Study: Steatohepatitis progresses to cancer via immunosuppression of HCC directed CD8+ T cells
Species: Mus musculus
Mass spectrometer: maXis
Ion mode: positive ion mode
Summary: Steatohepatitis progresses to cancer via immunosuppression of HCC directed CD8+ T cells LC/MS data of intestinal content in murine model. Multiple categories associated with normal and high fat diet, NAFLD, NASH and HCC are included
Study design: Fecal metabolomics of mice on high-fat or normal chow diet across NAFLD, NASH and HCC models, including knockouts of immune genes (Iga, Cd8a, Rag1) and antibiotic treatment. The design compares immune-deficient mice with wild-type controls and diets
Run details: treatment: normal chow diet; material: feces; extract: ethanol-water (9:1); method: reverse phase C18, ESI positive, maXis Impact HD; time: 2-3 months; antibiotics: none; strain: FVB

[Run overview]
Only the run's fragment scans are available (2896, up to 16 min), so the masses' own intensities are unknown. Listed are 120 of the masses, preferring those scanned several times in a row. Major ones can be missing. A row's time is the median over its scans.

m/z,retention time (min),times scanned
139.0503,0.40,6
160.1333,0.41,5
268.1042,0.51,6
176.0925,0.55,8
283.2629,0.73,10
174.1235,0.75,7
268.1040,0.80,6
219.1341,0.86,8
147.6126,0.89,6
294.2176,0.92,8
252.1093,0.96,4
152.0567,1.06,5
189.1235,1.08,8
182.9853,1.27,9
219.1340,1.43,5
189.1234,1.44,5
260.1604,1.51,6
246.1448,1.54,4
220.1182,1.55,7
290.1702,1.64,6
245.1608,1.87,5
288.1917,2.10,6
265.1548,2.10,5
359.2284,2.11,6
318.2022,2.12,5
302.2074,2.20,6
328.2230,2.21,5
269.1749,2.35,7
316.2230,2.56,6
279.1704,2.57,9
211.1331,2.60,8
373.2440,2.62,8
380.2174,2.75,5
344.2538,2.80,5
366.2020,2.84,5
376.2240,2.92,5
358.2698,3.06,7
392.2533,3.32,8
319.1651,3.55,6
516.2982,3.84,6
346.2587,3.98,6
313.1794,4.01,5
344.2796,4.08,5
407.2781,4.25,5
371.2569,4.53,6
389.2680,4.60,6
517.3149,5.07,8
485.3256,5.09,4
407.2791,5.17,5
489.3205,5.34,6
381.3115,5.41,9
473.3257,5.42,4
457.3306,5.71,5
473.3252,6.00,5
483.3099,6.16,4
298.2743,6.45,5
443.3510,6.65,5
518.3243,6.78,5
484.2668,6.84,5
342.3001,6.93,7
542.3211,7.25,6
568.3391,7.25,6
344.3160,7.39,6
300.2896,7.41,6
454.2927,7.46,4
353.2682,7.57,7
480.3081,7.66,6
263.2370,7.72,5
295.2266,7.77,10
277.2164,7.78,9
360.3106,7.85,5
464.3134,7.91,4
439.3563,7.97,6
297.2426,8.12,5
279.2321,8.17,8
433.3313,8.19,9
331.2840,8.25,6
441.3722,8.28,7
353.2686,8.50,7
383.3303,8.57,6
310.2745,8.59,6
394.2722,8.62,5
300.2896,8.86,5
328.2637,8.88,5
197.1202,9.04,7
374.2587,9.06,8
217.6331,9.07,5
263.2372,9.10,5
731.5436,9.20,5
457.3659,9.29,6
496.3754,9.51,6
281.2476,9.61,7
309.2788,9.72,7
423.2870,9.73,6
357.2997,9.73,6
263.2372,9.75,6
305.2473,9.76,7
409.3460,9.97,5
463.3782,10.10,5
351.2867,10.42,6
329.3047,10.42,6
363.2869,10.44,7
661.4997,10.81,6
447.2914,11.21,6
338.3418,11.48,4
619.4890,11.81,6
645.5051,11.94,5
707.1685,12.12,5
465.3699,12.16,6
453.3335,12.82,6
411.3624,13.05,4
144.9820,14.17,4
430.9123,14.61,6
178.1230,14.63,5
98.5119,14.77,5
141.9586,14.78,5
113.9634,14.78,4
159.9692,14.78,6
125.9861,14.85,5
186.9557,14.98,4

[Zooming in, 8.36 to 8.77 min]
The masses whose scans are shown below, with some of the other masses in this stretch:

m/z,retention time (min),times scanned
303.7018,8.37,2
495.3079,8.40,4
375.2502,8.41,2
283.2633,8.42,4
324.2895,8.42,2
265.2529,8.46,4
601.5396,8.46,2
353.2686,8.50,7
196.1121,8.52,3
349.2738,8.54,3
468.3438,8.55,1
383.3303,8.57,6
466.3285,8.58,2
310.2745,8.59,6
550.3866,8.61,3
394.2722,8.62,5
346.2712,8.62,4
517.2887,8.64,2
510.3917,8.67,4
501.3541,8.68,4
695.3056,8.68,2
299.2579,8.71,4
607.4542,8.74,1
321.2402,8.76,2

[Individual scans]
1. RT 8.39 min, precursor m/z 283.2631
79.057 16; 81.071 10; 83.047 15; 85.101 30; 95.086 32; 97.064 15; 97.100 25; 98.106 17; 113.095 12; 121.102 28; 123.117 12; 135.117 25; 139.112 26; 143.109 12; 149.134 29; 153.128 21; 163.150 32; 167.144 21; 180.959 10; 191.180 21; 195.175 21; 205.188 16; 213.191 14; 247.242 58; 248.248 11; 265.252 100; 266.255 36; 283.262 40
Composition C18H35O2+; not identified further. Estimated probability 1.00.
Peak assignments:
- 283.262 precursor
- 265.252 C18H33O+ (H2O lost)
- 247.242 C18H31+ (2 H2O lost)
- 195.175 C13H23O+ (C5H12O lost)
- 167.144 C11H19O+
- 153.128 C10H17O+
- 139.112 C9H15O+
- 135.117 C10H15+
- 123.117 C9H15+
- 121.102 C9H13+
- 95.086 C7H11+
- 85.101 C6H13+
- 81.071 C6H9+

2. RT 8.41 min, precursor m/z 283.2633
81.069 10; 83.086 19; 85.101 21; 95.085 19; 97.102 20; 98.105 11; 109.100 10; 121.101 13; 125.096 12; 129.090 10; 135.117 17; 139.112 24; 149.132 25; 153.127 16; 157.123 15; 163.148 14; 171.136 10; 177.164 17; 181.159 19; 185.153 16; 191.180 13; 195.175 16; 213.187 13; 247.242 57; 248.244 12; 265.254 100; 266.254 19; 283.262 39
Composition C18H35O2+; not identified further. Estimated probability 1.00.
Peak assignments:
- 283.262 precursor
- 265.254 C18H33O+ (H2O lost)
- 247.242 C18H31+ (2 H2O lost)
- 195.175 C13H23O+ (C5H12O lost)
- 185.153 C11H21O2+ (C7H14 lost)
- 181.159 C12H21O+
- 157.123 C9H17O2+
- 153.127 C10H17O+
- 149.132 C11H17+
- 139.112 C9H15O+
- 135.117 C10H15+
- 129.090 C7H13O2+
- 125.096 C8H13O+
- 121.101 C9H13+
- 109.100 C8H13+
- 97.102 C7H13+
- 95.085 C7H11+
- 85.101 C6H13+
- 83.086 C6H11+
- 81.069 C6H9+

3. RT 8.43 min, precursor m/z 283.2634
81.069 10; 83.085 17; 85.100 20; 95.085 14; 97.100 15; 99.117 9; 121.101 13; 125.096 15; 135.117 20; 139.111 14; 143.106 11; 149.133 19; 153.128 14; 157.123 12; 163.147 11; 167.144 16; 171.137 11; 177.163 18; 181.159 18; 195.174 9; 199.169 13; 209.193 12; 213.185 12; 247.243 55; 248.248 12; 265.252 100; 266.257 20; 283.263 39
Composition C18H35O2+; not identified further. Estimated probability 1.00.
Peak assignments:
- 283.263 precursor
- 265.252 C18H33O+ (H2O lost)
- 247.243 C18H31+ (2 H2O lost)
- 213.185 C13H25O2+ (C5H10 lost)
- 199.169 C12H23O2+ (C6H12 lost)
- 195.174 C13H23O+ (C5H12O lost)
- 181.159 C12H21O+
- 171.137 C10H19O2+
- 167.144 C11H19O+
- 157.123 C9H17O2+
- 149.133 C11H17+
- 143.106 C8H15O2+
- 139.111 C9H15O+
- 135.117 C10H15+
- 125.096 C8H13O+
- 121.101 C9H13+
- 99.117 C7H15+
- 95.085 C7H11+
- 83.085 C6H11+

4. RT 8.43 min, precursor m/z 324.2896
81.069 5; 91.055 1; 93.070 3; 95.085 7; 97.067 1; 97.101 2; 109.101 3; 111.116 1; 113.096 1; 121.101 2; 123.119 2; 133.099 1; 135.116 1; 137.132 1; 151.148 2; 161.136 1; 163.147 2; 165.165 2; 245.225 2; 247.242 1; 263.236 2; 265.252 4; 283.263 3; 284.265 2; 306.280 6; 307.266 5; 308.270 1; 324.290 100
Composition C20H38NO2+; not identified further. Estimated probability 1.00.
Peak assignments:
- 324.290 precursor
- 306.280 C20H36NO+ (H2O lost)
- 283.263 C18H35O2+ (C2H3N lost)
- 265.252 C18H33O+ (C2H5NO lost)
- 263.236 C18H31O+ (C2H7NO lost)
- 247.242 C18H31+ (C2H7NO2 lost)
- 245.225 C18H29+
- 163.147 C12H19+
- 151.148 C11H19+
- 137.132 C10H17+
- 135.116 C10H15+
- 121.101 C9H13+
- 113.096 C7H13O+
- 111.116 C8H15+
- 109.101 C8H13+
- 97.101 C7H13+
- 95.085 C7H11+
- 93.070 C7H9+
- 81.069 C6H9+

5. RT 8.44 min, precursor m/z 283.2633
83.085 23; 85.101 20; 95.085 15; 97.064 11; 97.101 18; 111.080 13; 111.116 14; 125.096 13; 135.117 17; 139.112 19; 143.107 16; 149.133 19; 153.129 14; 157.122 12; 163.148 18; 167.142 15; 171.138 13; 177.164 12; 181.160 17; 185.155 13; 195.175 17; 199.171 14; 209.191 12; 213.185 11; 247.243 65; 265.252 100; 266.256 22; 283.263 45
Composition C18H35O2+; not identified further. Estimated probability 1.00.
Peak assignments:
- 283.263 precursor
- 265.252 C18H33O+ (H2O lost)
- 247.243 C18H31+ (2 H2O lost)
- 213.185 C13H25O2+ (C5H10 lost)
- 209.191 C14H25O+ (C4H10O lost)
- 195.175 C13H23O+ (C5H12O lost)
- 171.138 C10H19O2+
- 157.122 C9H17O2+
- 149.133 C11H17+
- 143.107 C8H15O2+
- 139.112 C9H15O+
- 135.117 C10H15+
- 125.096 C8H13O+
- 111.116 C8H15+
- 111.080 C7H11O+
- 97.101 C7H13+
- 97.064 C6H9O+
- 95.085 C7H11+
- 85.101 C6H13+
- 83.085 C6H11+

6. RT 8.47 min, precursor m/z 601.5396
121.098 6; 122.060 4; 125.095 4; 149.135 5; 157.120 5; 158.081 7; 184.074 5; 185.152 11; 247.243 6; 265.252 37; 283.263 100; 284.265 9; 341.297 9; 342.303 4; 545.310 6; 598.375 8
Best ion formula, uncertain: C36H73O6+. Estimated probability 0.83.
Peak assignments:
- 283.263 C18H35O2+
- 265.252 C18H33O+
- 247.243 C18H31+
- 125.095 C8H13O+

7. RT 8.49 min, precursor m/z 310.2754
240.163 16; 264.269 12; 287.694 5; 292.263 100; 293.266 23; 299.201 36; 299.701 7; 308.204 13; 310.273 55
Composition C19H36NO2+; not identified further. Estimated probability 0.94.
Peak assignments:
- 310.273 precursor
- 292.263 C19H34NO+ (H2O lost)
- 264.269 C18H34N+ (CH2O2 lost)

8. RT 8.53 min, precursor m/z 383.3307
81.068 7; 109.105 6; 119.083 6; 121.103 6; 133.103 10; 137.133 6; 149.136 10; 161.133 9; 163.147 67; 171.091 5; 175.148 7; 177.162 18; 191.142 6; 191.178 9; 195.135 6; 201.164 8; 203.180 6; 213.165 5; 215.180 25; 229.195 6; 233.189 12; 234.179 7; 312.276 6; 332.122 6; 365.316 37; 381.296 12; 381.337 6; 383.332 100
Composition C27H43O+; not identified further. Estimated probability 0.98.
Peak assignments:
- 383.332 precursor
- 233.189 C16H25O+
- 229.195 C17H25+
- 215.180 C16H23+
- 203.180 C15H23+
- 201.164 C15H21+
- 191.178 C14H23+
- 191.142 C13H19O+
- 175.148 C13H19+
- 163.147 C12H19+
- 161.133 C12H17+
- 137.133 C10H17+
Possible structures for C27H42O [M+H]+ (probability):
- CC12CCC(O)CC1=CCC1C2CCC2(C)C(CCC3=CCCCC3)CCC12, p=6%
- C=C(CCC(=O)C(C)C)C1CCC2C3CC=C4CCCCC4(C)C3CCC12C, p=5%
- none of these, p=89%

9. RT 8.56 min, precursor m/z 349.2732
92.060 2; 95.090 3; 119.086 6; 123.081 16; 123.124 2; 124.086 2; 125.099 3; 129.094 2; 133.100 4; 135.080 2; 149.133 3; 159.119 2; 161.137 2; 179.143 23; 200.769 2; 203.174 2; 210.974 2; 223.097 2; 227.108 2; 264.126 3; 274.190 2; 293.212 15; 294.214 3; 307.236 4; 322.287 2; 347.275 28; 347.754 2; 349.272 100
Best ion formula, uncertain: C22H37O3+. Estimated probability 0.83.
Peak assignments:
- 349.272 precursor
- 293.212 C18H29O3+ (C4H8 lost)
- 179.143 C12H19O+
- 149.133 C11H17+
- 135.080 C9H11O+
- 123.081 C8H11O+
- 119.086 C9H11+

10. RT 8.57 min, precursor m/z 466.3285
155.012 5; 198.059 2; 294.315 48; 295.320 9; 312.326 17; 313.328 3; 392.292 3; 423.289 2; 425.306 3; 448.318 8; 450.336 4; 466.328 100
C23H49NO6P+; most likely C23H48NO6P as [M+H]+. No structure assigned. Estimated probability 0.95. Class: Glycerophospholipids.
Peak assignments:
- 466.328 precursor
- 448.318 C23H47NO5P+ (H2O lost)
- 423.289 C21H44O6P+ (C2H5N lost)
- 392.292 C20H43NO4P+ (C3H6O2 lost)
- 312.326 C20H42NO+
- 294.315 C20H40N+
Possible structures for C23H48NO6P [M+H]+ (probability):
- CCCCCCCCC=CCCCCCCCCNCCOP(=O)(O)OCC(O)CO (in silico), p=9%
- none of these, p=91%

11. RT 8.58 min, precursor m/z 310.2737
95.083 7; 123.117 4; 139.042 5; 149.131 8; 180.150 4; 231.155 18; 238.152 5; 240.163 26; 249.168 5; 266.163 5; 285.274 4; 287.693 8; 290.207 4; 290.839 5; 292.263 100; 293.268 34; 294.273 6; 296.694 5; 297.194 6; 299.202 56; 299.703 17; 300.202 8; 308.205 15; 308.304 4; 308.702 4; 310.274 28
Composition C19H36NO2+; not identified further. Much of the strong signal is not assigned to this ion.

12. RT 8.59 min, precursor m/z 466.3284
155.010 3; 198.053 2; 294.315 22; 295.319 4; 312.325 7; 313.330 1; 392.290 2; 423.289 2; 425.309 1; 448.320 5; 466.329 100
C23H49NO6P+; most likely C23H48NO6P as [M+H]+. No structure assigned. Estimated probability 0.97. Class: Glycerophospholipids.
Peak assignments:
- 466.329 precursor
- 448.320 C23H47NO5P+ (H2O lost)
- 423.289 C21H44O6P+ (C2H5N lost)
- 392.290 C20H43NO4P+ (C3H6O2 lost)
- 312.325 C20H42NO+
- 294.315 C20H40N+
- 198.053 C5H13NO5P+
- 155.010 C3H8O5P+
Possible structures for C23H48NO6P [M+H]+ (probability):
- CCCCCCCCC=CCCCCCCCCNCCOP(=O)(O)OCC(O)CO (in silico), p=9%
- none of these, p=91%

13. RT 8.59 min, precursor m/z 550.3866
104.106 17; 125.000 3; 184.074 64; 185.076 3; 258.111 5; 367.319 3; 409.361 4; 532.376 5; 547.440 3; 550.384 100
Composition C28H57NO7P+; not identified further. Estimated probability 1.00.
Peak assignments:
- 550.384 precursor
- 532.376 C28H55NO6P+ (H2O lost)
- 367.319 C23H43O3+
- 258.111 C8H21NO6P+
- 184.074 C5H15NO4P+
- 125.000 C2H6O4P+

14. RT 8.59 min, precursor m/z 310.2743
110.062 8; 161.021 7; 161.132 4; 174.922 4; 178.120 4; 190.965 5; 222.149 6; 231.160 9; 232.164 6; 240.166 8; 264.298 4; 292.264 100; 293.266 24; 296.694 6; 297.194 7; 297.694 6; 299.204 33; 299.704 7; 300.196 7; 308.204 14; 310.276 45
Composition C19H36NO2+; not identified further. Estimated probability 0.94.
Peak assignments:
- 310.276 precursor
- 292.264 C19H34NO+ (H2O lost)
- 161.132 C12H17+

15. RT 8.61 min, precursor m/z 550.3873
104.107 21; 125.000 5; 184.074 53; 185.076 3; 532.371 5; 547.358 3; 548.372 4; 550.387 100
Fragments are those of a lysophosphatidylcholine. Mass fits LPC 20:1, C28H56NO7P, as [M+H]+. The chain is known only by its carbons and double bonds.
Peak assignments:
- 550.387 precursor
- 184.074 C5H15NO4P+
- 125.000 C2H6O4P+
- 104.107 C5H14NO+

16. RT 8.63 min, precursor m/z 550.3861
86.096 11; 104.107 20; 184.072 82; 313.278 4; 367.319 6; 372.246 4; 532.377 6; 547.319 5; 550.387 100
Fragments are those of a lysophosphatidylcholine. Mass fits LPC 20:1, C28H56NO7P, as [M+H]+.
Peak assignments:
- 550.387 precursor
- 532.377 C28H55NO6P+ (H2O lost)
- 367.319 C23H43O3+
- 184.072 C5H15NO4P+
- 104.107 C5H14NO+
- 86.096 C5H12N+

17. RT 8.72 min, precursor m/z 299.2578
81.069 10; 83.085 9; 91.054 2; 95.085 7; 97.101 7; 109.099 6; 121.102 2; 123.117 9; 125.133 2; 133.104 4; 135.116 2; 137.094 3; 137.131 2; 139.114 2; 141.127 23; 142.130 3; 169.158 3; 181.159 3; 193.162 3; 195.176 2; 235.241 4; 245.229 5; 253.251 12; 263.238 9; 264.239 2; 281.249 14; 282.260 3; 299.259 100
Composition C18H35O3+; not identified further. Estimated probability 1.00.
Peak assignments:
- 299.259 precursor
- 281.249 C18H33O2+ (H2O lost)
- 263.238 C18H31O+ (2 H2O lost)
- 253.251 C17H33O+ (CH2O2 lost)
- 235.241 C17H31+ (CH2O2 + H2O lost)
- 181.159 C12H21O+
- 169.158 C11H21O+
- 141.127 C9H17O+
- 135.116 C10H15+
- 125.133 C9H17+
- 123.117 C9H15+
- 121.102 C9H13+
- 97.101 C7H13+
- 95.085 C7H11+
- 91.054 C7H7+
- 83.085 C6H11+
- 81.069 C6H9+

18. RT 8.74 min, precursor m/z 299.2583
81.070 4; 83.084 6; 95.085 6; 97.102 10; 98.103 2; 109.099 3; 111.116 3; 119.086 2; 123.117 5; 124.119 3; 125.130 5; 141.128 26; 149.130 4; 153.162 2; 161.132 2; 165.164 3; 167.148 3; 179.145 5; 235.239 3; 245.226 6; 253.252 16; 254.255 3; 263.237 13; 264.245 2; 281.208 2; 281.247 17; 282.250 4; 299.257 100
C18H35O3+; most likely C18H34O3 as [M+H]+. No structure assigned. Estimated probability 0.86.
Peak assignments:
- 299.257 precursor
- 281.247 C18H33O2+ (H2O lost)
- 263.237 C18H31O+ (2 H2O lost)
- 253.252 C17H33O+ (CH2O2 lost)
- 245.226 C18H29+ (3 H2O lost)
- 165.164 C12H21+
- 161.132 C12H17+
- 141.128 C9H17O+
- 123.117 C9H15+
- 119.086 C9H11+
- 97.102 C7H13+
- 95.085 C7H11+
- 81.070 C6H9+
Possible structures for C18H34O3 [M+H]+ (probability):
- 10-Oxooctadecanoic acid, CCCCCCCCC(=O)CCCCCCCCC(=O)O, p=26%
- FA 18:1+1O, CCCCCCCCC1OC1CCCCCCCC(=O)O, p=5%
- none of these, p=69%

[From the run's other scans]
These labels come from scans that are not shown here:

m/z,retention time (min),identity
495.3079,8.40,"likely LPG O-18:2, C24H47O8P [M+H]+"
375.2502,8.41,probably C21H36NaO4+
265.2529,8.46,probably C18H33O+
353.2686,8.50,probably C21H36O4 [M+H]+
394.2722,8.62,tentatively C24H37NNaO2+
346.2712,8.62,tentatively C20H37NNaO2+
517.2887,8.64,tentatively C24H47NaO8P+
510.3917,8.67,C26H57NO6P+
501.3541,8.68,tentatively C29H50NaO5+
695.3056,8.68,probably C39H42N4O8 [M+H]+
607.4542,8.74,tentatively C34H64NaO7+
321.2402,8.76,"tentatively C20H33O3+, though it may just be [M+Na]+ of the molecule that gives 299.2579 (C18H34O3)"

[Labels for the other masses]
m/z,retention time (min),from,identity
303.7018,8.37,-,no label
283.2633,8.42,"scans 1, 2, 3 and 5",C18H35O2+
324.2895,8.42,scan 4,C20H38NO2+
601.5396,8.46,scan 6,tentatively C36H73O6+
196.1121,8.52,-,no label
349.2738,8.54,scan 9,tentatively C22H37O3+
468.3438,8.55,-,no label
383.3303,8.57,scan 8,C27H43O+
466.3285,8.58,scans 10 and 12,probably C23H48NO6P [M+H]+
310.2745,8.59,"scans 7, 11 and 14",C19H36NO2+
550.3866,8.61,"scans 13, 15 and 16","LPC 20:1, C28H56NO7P [M+H]+"
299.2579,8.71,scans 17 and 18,probably C18H34O3 [M+H]+